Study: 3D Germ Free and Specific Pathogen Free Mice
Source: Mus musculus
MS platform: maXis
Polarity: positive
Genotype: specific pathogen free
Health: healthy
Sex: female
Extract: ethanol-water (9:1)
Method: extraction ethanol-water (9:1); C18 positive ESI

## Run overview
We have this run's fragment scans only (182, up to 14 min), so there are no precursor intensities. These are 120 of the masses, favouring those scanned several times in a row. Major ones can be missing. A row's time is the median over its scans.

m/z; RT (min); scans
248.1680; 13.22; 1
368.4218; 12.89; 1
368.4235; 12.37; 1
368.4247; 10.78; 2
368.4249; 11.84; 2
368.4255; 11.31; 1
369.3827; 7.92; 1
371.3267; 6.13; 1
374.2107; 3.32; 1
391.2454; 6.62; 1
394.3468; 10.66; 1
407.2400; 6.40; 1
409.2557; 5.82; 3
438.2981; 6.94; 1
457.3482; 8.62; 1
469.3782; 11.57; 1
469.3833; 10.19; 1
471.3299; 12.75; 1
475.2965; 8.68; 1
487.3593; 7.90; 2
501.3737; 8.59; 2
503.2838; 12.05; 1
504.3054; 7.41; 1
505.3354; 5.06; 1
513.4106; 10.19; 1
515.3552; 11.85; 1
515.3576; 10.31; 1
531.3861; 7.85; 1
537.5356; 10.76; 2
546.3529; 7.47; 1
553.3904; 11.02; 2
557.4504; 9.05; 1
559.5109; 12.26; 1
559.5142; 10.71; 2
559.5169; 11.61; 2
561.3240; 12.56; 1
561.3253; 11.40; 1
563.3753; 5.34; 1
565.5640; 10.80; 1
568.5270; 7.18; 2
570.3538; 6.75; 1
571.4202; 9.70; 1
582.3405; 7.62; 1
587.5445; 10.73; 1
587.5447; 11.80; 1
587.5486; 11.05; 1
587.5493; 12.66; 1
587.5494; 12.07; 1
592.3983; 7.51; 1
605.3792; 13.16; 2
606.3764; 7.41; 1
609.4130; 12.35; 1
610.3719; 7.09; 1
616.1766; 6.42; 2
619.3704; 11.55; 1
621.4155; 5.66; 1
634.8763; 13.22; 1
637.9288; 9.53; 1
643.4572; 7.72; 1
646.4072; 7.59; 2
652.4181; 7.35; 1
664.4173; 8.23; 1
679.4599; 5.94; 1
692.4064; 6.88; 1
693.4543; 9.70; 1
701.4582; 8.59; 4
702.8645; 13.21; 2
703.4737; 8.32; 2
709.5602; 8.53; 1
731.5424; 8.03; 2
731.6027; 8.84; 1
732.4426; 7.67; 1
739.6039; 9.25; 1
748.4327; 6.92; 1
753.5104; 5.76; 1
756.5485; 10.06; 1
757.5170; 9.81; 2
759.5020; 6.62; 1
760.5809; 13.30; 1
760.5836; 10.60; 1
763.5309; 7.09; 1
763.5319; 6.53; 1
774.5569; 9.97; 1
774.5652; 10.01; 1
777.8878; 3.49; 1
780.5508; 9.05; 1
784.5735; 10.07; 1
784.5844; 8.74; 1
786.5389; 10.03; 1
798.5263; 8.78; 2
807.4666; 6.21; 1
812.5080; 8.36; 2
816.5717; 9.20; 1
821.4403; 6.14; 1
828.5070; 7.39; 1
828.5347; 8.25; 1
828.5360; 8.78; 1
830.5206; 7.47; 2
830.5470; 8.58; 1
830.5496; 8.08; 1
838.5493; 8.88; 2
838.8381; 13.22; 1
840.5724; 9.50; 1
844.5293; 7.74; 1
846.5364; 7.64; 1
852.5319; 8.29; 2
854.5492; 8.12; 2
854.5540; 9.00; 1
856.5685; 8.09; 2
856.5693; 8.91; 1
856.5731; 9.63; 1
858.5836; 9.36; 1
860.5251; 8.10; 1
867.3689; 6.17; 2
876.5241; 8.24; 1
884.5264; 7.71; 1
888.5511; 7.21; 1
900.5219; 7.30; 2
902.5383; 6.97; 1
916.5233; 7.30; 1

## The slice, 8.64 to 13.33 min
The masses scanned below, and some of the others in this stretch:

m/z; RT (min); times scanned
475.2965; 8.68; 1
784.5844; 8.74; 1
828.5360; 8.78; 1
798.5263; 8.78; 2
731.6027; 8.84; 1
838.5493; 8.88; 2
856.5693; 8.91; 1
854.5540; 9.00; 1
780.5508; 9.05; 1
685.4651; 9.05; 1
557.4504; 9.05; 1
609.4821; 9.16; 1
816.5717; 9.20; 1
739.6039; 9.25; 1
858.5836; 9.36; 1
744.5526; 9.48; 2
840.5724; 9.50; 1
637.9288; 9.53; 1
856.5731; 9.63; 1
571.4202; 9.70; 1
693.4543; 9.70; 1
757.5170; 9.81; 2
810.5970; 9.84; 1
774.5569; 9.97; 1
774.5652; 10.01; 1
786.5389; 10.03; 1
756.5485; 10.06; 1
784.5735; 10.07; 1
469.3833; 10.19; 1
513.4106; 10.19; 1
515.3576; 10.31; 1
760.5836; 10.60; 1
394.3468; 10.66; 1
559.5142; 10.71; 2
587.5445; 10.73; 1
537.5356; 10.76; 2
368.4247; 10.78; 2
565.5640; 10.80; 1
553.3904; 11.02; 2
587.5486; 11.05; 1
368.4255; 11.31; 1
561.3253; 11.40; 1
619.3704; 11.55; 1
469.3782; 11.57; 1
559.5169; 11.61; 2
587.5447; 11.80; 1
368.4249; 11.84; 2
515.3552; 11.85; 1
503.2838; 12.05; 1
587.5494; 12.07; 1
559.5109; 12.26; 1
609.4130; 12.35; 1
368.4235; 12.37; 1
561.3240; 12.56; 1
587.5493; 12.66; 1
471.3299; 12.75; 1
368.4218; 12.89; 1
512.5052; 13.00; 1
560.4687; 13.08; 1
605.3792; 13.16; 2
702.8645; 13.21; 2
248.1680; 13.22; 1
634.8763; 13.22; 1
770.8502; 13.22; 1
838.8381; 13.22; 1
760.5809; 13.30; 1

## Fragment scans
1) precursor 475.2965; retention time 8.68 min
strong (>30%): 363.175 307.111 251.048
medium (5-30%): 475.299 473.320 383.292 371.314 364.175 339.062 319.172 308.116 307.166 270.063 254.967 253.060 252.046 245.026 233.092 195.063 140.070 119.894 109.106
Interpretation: Ion formula probably C28H44O4P+.

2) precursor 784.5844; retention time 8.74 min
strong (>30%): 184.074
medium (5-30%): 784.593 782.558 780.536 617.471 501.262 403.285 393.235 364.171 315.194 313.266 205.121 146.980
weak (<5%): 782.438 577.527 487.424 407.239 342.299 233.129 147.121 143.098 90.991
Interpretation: Assigned product ions: 501.262 C25H42O8P+, 403.285 C25H39O4+. Probably PC 36:3, C44H82NO8P, as [M+H]+. Confidence 0.75.

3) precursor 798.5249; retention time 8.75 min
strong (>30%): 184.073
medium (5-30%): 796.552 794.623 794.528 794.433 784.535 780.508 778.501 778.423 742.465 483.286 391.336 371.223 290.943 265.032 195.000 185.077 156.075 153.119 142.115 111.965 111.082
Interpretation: Assigned product ions: 742.465 C39H69NO10P+, 483.286 C26H44O6P+, 371.223 C23H31O4+, 265.032 C5H14O10P+. Ion formula probably C43H77NO10P+. Confidence 0.59. Class: Glycerophospholipids.

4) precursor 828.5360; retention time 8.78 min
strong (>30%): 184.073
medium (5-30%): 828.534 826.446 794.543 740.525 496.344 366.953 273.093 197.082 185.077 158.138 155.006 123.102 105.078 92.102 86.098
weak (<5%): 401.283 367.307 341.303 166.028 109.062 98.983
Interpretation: Fragments: 740.525 C41H75NO8P+, 341.303 C21H41O3+. C44H79NO11P+; most likely C44H78NO11P as [M+H]+. No structure assigned. Confidence 0.78.
Ranked candidates for C44H78NO11P [M+H]+:
  CCCCCC=CCC1C(=CC2OC2CCCC(=O)OC(COC(=O)CCCCCCCCCCCCCCC)COP(=O)([O-])OCC[N+](C)(C)C)C(=O)CC1O 0.38
  CCC=CCC(O)C=CC1C2CC(OO2)C1CC=CCCCC(=O)OC(COC(=O)CCCCCCCCCCCCCCC)COP(=O)([O-])OCC[N+](C)(C)C 0.04
  not listed 0.58

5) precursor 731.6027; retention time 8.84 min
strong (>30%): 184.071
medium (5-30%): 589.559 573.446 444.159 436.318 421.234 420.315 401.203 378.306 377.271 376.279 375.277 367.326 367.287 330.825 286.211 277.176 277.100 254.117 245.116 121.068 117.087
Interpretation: Ion formula probably C41H84N2O6P+.

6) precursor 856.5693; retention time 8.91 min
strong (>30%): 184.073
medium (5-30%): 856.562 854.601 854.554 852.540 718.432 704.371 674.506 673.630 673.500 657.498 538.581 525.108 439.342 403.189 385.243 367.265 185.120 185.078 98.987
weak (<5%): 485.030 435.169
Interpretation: Peaks explained: 718.432 C36H65NO11P+, 657.498 C41H70O4P+, 439.342 C26H47O5+, 367.265 C25H35O2+. C46H83NO11P+; most likely C46H82NO11P as [M+H]+. No structure assigned. Confidence 0.72.

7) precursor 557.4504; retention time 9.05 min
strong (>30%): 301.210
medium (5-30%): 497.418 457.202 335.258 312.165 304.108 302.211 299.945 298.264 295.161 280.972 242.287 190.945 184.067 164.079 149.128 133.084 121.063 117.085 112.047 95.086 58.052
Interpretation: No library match. No confident formula. By mass alone: 149.128 C6H17N2O2+, 95.086 C7H11+.

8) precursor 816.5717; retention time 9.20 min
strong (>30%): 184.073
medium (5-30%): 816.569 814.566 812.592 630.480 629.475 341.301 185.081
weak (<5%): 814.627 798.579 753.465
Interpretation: Assigned product ions: 629.475 C32H70O9P+, 185.081 C9H13O4+. Probably PC 36:3;O2, C44H82NO10P, as [M+H]+. Confidence 0.74.

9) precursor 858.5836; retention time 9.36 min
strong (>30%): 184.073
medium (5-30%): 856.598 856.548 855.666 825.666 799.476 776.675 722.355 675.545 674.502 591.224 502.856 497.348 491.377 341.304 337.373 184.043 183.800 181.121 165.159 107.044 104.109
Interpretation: Assigned product ions: 497.348 C28H49O7+, 341.304 C21H41O3+. Ion formula probably C46H85NO11P+.

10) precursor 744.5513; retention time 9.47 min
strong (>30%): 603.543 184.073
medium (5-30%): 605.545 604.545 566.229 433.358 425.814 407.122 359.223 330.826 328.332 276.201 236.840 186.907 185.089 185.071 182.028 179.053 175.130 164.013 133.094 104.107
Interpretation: Assigned ions: 604.545 C35H75NO4P+, 359.223 C22H31O4+, 104.107 C5H14NO+. Ion formula probably C41H79NO8P+. Confidence 0.83. Class: Glycerophospholipids.

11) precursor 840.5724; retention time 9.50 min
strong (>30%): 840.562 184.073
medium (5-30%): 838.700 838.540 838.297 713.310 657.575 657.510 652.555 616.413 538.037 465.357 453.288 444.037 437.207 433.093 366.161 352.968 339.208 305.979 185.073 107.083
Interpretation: Fragments: 465.357 C28H49O5+, 437.207 C23H34O6P+, 339.208 C19H32O3P+. Ion formula probably C46H83NO10P+. Confidence 0.81.

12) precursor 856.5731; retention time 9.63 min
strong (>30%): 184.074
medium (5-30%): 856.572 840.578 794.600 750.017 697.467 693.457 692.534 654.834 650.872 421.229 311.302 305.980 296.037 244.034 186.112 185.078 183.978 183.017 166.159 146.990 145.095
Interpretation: Tentatively the lipid PC 38:5;O3 (C46H82NO11P, [M+H]+). A better scan would help confirm this. Confidence 0.51.

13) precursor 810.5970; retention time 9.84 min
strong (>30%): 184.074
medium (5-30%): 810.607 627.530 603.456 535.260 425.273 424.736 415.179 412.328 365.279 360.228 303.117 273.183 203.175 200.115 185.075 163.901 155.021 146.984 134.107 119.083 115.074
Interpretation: Assigned ions: 603.456 C37H64O4P+, 360.228 C18H35NO4P+, 146.984 C4H4O4P+. Probably PC 38:4, C46H84NO8P, as [M+H]+. Confidence 0.74.

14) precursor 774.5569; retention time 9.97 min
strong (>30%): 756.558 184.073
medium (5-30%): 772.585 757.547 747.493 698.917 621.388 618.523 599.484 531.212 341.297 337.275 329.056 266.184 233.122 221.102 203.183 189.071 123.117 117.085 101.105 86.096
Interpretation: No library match. No confident formula. By mass alone: 123.117 C9H15+, 86.096 C5H12N+.

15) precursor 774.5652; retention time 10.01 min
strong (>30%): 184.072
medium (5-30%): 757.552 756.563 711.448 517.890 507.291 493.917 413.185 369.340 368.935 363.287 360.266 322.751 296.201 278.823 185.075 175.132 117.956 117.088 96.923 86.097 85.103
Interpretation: Fragments: 360.266 C19H39NO3P+, 296.201 C20H26NO+, 175.132 C9H19O3+, 86.097 C5H12N+. Ion formula probably C42H81NO9P+.

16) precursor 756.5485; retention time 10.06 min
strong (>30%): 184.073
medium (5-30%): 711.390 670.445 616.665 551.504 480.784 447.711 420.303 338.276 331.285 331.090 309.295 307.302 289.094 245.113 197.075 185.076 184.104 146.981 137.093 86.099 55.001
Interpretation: Assigned product ions: 670.445 C36H65NO8P+, 551.504 C35H67O4+, 331.285 C19H39O4+. Probably PC 34:3, C42H78NO8P, as [M+H]+. Confidence 0.74.

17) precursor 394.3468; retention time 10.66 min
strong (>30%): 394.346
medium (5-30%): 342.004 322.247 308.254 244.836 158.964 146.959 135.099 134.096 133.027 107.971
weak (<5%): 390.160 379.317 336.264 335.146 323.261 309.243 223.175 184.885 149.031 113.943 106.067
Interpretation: Ion formula probably C28H44N+.

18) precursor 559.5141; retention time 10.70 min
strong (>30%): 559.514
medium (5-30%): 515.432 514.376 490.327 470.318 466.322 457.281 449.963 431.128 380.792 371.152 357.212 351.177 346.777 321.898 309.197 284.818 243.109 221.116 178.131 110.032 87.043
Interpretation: Ion formula probably C34H68N2NaO2+. Another ion of the same compound would help confirm this.

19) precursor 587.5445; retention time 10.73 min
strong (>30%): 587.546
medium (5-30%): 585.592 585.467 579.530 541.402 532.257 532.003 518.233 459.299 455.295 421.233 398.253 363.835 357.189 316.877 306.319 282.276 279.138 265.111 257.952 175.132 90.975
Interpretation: Ion formula probably C36H72N2NaO2+. Another ion of the same compound would help confirm this.

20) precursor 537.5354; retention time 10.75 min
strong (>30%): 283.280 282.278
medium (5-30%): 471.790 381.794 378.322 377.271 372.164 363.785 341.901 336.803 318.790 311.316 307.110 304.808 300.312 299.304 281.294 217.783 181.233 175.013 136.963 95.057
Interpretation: Fragment formulas: 299.304 C18H39N2O+, 282.278 C18H36NO+, 281.294 C18H37N2+. C34H69N2O2+; most likely C34H68N2O2 as [M+H]+. No structure assigned. Confidence 0.81. Class: Fatty Acyls.
Ranked candidates for C34H68N2O2 [M+H]+:
  N-[2-(hexadecanoylamino)ethyl]hexadecanamide, CCCCCCCCCCCCCCCC(=O)NCCNC(=O)CCCCCCCCCCCCCCC 0.38
  2-hexyl-N-[2-(2-hexyldecanoylamino)ethyl]decanamide, CCCCCCCCC(CCCCCC)C(=O)NCCNC(=O)C(CCCCCC)CCCCCCCC 0.03
  not listed 0.59

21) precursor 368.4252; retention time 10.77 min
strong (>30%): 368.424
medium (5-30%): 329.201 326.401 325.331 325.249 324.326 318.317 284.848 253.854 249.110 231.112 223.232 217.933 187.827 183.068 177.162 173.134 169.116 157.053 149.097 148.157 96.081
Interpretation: Ion formula probably C25H54N+. A better scan would help confirm this.

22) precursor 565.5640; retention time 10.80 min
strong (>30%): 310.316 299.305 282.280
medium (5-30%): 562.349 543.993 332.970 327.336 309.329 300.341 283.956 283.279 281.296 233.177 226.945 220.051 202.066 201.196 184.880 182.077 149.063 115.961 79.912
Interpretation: Peaks explained: 299.305 C18H39N2O+, 282.280 C18H36NO+. Ion formula probably C36H73N2O2+. Some main peaks are unassigned, so the spectrum may be mixed.

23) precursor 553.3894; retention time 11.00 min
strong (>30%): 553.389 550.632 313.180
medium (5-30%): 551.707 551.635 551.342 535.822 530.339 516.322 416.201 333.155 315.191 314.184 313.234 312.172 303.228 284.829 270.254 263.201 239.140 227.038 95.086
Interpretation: Ion formula probably C33H54NaO5+. A better scan would help confirm this.

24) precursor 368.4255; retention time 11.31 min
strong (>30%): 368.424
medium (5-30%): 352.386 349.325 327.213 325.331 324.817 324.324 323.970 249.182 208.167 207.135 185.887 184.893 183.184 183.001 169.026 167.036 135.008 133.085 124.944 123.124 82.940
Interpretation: Ion formula probably C25H54N+. A better scan would help confirm this. Some main peaks are unassigned, so the spectrum may be mixed.

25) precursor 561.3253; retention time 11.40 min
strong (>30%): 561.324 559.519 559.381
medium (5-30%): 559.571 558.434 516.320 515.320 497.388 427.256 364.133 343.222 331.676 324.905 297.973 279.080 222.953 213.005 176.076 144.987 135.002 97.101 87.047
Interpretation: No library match. No confident formula. Neutral losses: CH2O2 to 515.320. By mass alone: 97.101 C7H13+.

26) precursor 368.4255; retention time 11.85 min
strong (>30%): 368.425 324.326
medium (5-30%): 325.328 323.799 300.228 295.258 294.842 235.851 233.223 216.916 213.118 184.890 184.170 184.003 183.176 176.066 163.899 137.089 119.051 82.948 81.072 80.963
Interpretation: Ion formula probably C25H54N+. A better scan would help confirm this.

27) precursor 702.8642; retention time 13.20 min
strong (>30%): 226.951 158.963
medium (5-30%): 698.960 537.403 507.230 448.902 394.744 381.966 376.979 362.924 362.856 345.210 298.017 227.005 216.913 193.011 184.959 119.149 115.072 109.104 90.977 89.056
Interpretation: Reads as salt cluster ion. A better scan would help confirm this. Confidence 0.89.

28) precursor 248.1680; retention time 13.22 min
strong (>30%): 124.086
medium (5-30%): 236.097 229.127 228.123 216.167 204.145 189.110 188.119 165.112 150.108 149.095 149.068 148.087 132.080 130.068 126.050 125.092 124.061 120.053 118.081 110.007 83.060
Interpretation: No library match. No confident formula.

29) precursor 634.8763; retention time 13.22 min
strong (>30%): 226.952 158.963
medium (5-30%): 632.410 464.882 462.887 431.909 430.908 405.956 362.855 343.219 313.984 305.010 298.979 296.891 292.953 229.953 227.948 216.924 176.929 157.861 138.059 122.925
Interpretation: Reads as salt cluster ion. Confidence 0.65.

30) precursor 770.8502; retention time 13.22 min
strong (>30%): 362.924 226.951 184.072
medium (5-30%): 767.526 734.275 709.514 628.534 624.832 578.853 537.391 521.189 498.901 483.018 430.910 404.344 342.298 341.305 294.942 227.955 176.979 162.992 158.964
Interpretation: Reads as salt cluster ion. A better scan would help confirm this. Confidence 0.88.

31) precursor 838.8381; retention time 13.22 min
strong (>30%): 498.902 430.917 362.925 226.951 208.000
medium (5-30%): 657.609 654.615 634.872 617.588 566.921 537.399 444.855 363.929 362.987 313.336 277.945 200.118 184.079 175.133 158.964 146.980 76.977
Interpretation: Reads as salt cluster ion. A better scan would help confirm this. Confidence 0.70.

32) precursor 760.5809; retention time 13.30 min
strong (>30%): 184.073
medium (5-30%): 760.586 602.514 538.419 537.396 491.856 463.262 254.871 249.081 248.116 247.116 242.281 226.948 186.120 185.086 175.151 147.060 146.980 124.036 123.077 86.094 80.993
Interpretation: Tentatively the lipid PC 34:1 (C42H82NO8P, [M+H]+). A better scan would help confirm this. Confidence 0.69.

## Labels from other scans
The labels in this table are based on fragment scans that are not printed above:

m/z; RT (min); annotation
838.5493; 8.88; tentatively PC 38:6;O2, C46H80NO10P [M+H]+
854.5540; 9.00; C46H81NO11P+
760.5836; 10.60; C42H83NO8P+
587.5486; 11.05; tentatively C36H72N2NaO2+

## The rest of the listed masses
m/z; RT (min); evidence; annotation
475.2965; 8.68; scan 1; tentatively C28H44O4P+
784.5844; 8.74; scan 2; likely PC 36:3, C44H82NO8P [M+H]+
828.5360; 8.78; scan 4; probably C44H78NO11P [M+H]+
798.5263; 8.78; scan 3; tentatively C43H77NO10P+
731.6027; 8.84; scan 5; tentatively C41H84N2O6P+
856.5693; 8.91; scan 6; probably C46H82NO11P [M+H]+
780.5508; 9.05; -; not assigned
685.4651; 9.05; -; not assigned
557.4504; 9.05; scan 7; not assigned
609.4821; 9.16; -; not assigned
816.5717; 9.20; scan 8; likely PC 36:3;O2, C44H82NO10P [M+H]+
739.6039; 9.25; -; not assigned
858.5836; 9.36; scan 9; tentatively C46H85NO11P+
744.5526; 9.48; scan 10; tentatively C41H79NO8P+
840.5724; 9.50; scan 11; tentatively C46H83NO10P+
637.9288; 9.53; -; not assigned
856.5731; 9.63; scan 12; tentatively PC 38:5;O3, C46H82NO11P [M+H]+
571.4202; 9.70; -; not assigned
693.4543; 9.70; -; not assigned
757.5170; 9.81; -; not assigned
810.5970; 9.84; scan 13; likely PC 38:4, C46H84NO8P [M+H]+
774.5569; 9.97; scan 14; not assigned
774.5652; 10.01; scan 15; tentatively C42H81NO9P+
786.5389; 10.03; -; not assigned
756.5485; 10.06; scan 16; likely PC 34:3, C42H78NO8P [M+H]+
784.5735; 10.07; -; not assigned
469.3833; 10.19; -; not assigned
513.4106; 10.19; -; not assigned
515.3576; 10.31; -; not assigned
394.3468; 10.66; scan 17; tentatively C28H44N+
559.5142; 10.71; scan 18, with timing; probably [M+Na]+ of the molecule that gives 537.5356 (C34H68N2O2)
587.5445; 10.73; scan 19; tentatively C36H72N2NaO2+
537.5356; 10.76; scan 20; probably C34H68N2O2 [M+H]+
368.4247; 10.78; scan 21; tentatively C25H54N+
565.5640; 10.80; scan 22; tentatively C36H73N2O2+ (the spectrum may be mixed)
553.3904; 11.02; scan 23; tentatively C33H54NaO5+
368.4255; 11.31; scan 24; tentatively C25H54N+ (the spectrum may be mixed)
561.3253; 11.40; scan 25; not assigned
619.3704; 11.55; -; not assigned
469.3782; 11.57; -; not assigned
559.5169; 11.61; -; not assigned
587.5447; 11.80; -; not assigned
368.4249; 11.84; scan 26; tentatively C25H54N+
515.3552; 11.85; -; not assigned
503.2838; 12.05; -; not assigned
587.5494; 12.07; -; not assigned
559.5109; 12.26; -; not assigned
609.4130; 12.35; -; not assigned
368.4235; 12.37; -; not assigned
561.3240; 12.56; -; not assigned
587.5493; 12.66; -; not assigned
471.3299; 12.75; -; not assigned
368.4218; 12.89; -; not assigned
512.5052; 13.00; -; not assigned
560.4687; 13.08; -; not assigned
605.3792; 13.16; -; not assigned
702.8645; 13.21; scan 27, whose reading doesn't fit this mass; not assigned
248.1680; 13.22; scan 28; not assigned
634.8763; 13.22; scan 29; probably a salt cluster ion
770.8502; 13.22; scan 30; probably a salt cluster ion
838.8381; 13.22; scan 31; probably a salt cluster ion
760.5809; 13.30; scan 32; tentatively PC 34:1, C42H82NO8P [M+H]+

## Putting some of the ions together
- At 10.76 min, 2 masses probably come from one molecule, C34H68N2O2: 537.5356 [M+H]+ and 559.5142 [M+Na]+.